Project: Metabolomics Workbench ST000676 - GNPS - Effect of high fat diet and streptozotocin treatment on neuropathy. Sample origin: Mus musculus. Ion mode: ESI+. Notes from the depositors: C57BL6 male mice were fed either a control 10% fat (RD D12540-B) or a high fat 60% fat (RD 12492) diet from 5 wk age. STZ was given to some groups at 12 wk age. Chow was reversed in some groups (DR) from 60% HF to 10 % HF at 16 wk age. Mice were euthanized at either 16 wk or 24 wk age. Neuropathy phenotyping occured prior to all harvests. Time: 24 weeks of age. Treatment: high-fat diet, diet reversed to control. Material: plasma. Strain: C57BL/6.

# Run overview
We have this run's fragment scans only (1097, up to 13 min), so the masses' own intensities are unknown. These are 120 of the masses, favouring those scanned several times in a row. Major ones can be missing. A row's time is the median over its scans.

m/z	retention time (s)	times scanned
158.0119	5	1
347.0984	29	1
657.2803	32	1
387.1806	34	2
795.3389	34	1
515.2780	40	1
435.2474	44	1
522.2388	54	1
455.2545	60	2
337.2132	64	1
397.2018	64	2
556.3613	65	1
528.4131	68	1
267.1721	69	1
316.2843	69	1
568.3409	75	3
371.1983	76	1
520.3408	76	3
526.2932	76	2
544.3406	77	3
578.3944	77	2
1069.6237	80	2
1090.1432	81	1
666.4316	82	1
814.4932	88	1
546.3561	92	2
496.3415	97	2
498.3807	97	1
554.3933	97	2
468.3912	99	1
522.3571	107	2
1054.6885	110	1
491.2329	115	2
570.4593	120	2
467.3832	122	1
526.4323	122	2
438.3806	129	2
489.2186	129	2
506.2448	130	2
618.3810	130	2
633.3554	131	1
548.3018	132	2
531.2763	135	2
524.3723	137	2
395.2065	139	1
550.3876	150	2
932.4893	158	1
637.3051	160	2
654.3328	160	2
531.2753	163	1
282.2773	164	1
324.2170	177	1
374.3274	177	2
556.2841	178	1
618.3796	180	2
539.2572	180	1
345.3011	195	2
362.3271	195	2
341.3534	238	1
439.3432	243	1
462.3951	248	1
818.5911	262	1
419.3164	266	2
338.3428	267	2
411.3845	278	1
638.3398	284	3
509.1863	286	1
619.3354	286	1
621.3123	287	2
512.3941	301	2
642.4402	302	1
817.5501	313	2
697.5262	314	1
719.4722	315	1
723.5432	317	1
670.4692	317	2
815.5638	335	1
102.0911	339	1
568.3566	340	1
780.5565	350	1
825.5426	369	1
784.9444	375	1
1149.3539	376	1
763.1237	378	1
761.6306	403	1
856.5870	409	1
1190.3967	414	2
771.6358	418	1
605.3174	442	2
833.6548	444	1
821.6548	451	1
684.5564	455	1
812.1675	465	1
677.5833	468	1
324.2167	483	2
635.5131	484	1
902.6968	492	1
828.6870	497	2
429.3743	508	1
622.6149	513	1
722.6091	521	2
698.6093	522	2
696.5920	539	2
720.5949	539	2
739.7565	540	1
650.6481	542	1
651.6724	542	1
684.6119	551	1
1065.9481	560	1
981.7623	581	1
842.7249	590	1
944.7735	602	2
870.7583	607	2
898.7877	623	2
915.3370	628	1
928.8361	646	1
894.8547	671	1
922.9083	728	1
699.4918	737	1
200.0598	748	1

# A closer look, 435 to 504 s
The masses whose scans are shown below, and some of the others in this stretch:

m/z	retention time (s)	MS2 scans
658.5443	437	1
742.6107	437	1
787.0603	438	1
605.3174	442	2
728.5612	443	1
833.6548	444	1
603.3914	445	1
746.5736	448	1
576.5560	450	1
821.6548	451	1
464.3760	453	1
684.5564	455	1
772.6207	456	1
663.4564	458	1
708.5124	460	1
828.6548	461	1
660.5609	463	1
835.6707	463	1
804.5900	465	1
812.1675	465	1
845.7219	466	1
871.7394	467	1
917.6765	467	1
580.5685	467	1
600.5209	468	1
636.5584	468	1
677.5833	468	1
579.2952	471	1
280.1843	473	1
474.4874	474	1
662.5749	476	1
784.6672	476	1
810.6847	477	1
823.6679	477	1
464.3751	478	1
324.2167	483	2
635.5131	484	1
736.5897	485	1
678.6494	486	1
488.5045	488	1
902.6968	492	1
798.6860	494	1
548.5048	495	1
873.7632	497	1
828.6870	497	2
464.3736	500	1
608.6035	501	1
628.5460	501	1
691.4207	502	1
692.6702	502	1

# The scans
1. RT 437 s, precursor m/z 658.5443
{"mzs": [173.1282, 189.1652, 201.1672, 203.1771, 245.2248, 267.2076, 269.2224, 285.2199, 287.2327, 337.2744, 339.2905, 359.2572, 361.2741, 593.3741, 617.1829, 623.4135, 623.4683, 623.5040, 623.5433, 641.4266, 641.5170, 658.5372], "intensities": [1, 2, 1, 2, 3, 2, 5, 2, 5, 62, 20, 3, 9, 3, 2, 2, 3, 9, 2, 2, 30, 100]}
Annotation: DG 38:6, C41H68O5, [M+NH4]+; diacylglycerol by its class-specific fragments.
Peak assignments:
  658.5372 C41H72NO5+ precursor
  641.5170 C41H69O5+ (NH3 lost)
  623.5040 C41H67O4+ (H2O + NH3 lost)
  361.2741 C23H37O3+
  359.2572 C23H35O3+
  339.2905 C21H39O3+
  337.2744 C21H37O3+
  245.2248 C18H29+

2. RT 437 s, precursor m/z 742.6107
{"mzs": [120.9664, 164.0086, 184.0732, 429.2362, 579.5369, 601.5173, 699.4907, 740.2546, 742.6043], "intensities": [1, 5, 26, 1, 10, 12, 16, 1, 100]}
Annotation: Tentative composition C43H85NO6P+. Another ion of the same compound would help confirm this. (p = 0.70).
Peak assignments:
  742.6043 C43H85NO6P+ precursor
  184.0732 C5H15NO4P+

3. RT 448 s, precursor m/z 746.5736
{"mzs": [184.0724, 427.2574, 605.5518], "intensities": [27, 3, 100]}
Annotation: The ion is C41H81NO8P+. (p = 0.93).
Peak assignments:
  605.5518 C39H73O4+
  184.0724 C5H15NO4P+

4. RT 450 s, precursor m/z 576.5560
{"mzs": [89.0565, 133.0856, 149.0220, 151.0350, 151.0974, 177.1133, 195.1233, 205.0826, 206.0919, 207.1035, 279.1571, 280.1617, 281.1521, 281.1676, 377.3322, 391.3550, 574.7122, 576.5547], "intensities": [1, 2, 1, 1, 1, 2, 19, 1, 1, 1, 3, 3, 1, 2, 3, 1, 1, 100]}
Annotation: Ion C34H74NO5+, likely [M+NH4]+ of C34H70O5; structure open. (p = 0.80).
Peak assignments:
  576.5547 C34H74NO5+ precursor
  195.1233 C8H19O5+
  151.0974 C6H15O4+
Ranked candidates for C34H70O5 [M+NH4]+:
  CCCCCCCCCCCCCCCCCCCCCCCCCCOCCOCCOCCOCCO (in silico) (0.17)
  CCCCCCCCCCCCCOCCOCCOCCOCCOCCCCCCCCCCCCC (0.07)
  other (0.76)

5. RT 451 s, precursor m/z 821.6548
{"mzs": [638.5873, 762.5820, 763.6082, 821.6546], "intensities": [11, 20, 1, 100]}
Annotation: Likely the lipid SM 41:2;O2 (C46H91N2O6P, [M+Na]+). (p = 0.88).
Peak assignments:
  821.6546 C46H91N2NaO6P+ precursor
  762.5820 C43H82NNaO6P+ (C3H9N lost)

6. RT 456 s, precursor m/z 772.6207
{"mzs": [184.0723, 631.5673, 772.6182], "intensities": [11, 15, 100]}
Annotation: Ion C44H87NO7P+, likely [M+H]+ of C44H86NO7P; structure open. (p = 0.96).
Peak assignments:
  772.6182 C44H87NO7P+ precursor
  631.5673 C41H75O4+
  184.0723 C5H15NO4P+

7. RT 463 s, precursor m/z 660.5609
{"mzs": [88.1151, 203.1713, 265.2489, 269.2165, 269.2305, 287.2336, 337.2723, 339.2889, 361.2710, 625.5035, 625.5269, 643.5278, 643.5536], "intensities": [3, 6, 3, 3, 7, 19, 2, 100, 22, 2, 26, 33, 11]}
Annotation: Ion C41H74NO5+, likely [M+NH4]+ of C41H70O5; structure open. (p = 0.98). Likely class: Glycerolipids.
Peak assignments:
  643.5536 C41H73NO4+•
  643.5278 C41H71O5+ (NH3 lost)
  361.2710 C23H37O3+
  339.2889 C21H39O3+

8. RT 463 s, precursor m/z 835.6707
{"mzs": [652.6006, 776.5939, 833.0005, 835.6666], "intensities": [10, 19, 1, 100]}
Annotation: Lipid SM 42:2;O2 (C47H93N2O6P, [M+Na]+); chains and positions are not fixed. (p = 0.99).
Peak assignments:
  835.6666 C47H93N2NaO6P+ precursor
  776.5939 C44H84NNaO6P+ (C3H9N lost)

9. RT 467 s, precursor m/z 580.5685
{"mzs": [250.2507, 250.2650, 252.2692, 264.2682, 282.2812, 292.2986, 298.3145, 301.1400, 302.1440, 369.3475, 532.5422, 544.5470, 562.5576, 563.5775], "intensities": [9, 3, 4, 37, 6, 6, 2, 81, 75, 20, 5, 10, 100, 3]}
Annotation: Cer 18:1;O2/19:0, C37H73NO3, [M+H]+; ceramide by its class-specific fragments.
Peak assignments:
  562.5576 C37H72NO2+ (H2O lost)
  544.5470 C37H70NO+ (2 H2O lost)
  532.5422 C36H70NO+ (CH4O2 lost)
  292.2986 C20H38N+
  264.2682 C18H34N+
  252.2692 C17H34N+

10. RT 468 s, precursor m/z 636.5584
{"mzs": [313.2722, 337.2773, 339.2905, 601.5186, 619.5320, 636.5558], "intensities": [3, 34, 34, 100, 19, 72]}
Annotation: The ion is C39H74NO5+. (p = 1.00). Likely class: Glycerolipids.
Peak assignments:
  636.5558 C39H74NO5+ precursor
  619.5320 C39H71O5+ (NH3 lost)
  601.5186 C39H69O4+ (H2O + NH3 lost)
  339.2905 C21H39O3+
  337.2773 C24H35N+•

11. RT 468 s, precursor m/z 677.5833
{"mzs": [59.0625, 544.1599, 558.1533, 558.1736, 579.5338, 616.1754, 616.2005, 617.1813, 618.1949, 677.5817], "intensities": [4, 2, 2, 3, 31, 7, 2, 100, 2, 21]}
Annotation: The ion is C41H77N2O5+. Another ion of the same compound would help confirm this. Much of the strong signal is not assigned to this ion.

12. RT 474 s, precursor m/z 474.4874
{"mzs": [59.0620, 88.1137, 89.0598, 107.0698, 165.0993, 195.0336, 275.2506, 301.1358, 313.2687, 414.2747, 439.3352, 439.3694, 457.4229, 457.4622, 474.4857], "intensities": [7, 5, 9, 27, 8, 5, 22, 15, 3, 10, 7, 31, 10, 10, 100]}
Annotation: Tentative composition C29H64NO3+. A better scan would help confirm this.

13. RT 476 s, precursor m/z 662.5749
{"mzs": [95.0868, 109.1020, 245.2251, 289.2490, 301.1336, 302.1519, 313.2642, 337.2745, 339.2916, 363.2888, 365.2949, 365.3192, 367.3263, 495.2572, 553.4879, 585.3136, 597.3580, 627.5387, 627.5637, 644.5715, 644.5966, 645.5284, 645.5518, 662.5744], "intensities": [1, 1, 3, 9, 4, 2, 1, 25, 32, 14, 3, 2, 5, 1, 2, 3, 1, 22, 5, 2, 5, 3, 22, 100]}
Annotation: The ion is C41H76NO5+. (p = 0.99).
Peak assignments:
  662.5744 C41H76NO5+ precursor
  627.5387 C41H71O4+ (H2O + NH3 lost)
  363.2888 C23H39O3+
  337.2745 C21H37O3+
  245.2251 C18H29+

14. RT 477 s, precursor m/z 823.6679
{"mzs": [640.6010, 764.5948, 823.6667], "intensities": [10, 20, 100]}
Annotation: Lipid SM 41:1;O2 (C46H93N2O6P, [M+Na]+); chains and positions are not fixed. (p = 0.95).
Peak assignments:
  823.6667 C46H93N2NaO6P+ precursor
  764.5948 C43H84NNaO6P+ (C3H9N lost)

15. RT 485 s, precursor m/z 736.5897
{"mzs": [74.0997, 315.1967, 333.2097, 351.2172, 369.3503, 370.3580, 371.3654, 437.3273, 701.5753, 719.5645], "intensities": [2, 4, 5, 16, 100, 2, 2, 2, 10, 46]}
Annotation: Ion C47H78NO5+, likely [M+NH4]+ of C47H74O5; structure open. (p = 0.92). Likely class: Steroids and steroid derivatives.
Peak assignments:
  719.5645 C47H75O5+ (NH3 lost)
  369.3503 C27H45+
  351.2172 C20H31O5+

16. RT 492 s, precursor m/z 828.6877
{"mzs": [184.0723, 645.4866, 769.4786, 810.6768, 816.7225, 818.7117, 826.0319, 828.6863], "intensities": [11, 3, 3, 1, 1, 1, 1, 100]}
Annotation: Level 3: PC O-40:2 | C48H94NO7P | [M+H]+.
Peak assignments:
  828.6863 C48H95NO7P+ precursor
  810.6768 C48H93NO6P+ (H2O lost)
  645.4866 C36H70O7P+
  184.0723 C5H15NO4P+

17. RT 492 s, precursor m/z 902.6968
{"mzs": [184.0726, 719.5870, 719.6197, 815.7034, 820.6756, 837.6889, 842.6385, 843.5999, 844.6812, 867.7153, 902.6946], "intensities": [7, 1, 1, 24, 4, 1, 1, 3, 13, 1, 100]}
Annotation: A weak lead: PC O-44:5, C52H96NO7P, [M+Na]+. The selected precursor is its M+2 isotope peak. (p = 0.55)

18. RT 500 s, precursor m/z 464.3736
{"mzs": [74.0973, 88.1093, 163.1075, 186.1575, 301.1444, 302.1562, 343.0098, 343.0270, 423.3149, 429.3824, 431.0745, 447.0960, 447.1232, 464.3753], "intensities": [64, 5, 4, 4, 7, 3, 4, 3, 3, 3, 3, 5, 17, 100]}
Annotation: Tentative composition C28H50NO4+. A better scan would help confirm this. (p = 0.73).
Peak assignments:
  464.3753 C28H50NO4+ precursor
  74.0973 C4H12N+

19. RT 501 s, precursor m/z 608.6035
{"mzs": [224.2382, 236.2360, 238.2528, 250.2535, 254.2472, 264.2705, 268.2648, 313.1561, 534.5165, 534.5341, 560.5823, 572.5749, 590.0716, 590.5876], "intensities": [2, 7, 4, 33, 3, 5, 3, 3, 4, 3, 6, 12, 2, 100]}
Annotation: A weak lead: Cer 39:1;O2, C39H77NO3, [M+H]+. (p = 0.60).
Peak assignments:
  590.5876 C39H76NO2+ (H2O lost)
  572.5749 C39H74NO+ (2 H2O lost)
  250.2535 C17H32N+
  238.2528 C16H32N+
  236.2360 C16H30N+

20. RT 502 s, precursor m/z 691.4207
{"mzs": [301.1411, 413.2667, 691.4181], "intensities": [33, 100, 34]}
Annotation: The ion is C40H60NaO8+. A better scan would help confirm this. (p = 0.92)

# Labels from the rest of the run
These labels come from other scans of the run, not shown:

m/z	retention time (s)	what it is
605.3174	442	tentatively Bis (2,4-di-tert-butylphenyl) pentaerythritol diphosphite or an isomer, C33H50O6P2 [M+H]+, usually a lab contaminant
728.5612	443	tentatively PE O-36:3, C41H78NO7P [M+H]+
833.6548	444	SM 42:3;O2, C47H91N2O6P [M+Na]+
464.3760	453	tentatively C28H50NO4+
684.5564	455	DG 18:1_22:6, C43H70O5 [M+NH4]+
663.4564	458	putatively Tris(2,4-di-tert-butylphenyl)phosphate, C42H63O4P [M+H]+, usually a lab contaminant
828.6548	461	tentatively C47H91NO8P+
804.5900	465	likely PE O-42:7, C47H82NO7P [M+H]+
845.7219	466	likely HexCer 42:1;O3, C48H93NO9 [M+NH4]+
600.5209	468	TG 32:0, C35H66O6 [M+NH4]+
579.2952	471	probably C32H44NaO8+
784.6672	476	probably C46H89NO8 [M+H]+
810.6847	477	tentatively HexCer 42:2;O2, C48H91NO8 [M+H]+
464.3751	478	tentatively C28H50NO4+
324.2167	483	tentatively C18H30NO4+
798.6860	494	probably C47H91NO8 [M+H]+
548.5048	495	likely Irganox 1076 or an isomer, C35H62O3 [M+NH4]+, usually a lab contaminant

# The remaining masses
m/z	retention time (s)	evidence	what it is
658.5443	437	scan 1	DG 38:6, C41H68O5 [M+NH4]+
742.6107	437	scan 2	tentatively C43H85NO6P+
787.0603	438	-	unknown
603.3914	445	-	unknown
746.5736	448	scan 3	C41H81NO8P+
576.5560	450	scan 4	probably C34H70O5 [M+NH4]+
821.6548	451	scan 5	likely SM 41:2;O2, C46H91N2O6P [M+Na]+
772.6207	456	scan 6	probably C44H86NO7P [M+H]+
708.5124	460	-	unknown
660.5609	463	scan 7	probably C41H70O5 [M+NH4]+
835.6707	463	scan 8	SM 42:2;O2, C47H93N2O6P [M+Na]+
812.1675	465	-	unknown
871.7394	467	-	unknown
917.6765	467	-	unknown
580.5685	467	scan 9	Cer 18:1;O2/19:0, C37H73NO3 [M+H]+
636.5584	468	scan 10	C39H74NO5+
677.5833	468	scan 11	probably C41H77N2O5+ (the spectrum may be mixed)
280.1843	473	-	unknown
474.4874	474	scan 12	tentatively C29H64NO3+
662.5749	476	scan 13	C41H76NO5+
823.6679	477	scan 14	SM 41:1;O2, C46H93N2O6P [M+Na]+
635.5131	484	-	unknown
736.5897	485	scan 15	probably C47H74O5 [M+NH4]+
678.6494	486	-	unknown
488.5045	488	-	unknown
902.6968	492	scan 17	perhaps an isotope peak of C52H96NNaO7P+
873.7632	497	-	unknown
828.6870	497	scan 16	PC O-40:2, C48H94NO7P [M+H]+
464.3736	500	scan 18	tentatively C28H50NO4+
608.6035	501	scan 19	tentatively Cer 39:1;O2, C39H77NO3 [M+H]+
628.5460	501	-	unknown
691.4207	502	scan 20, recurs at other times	probably C40H60NaO8+ (perhaps background, or a peak's tail)
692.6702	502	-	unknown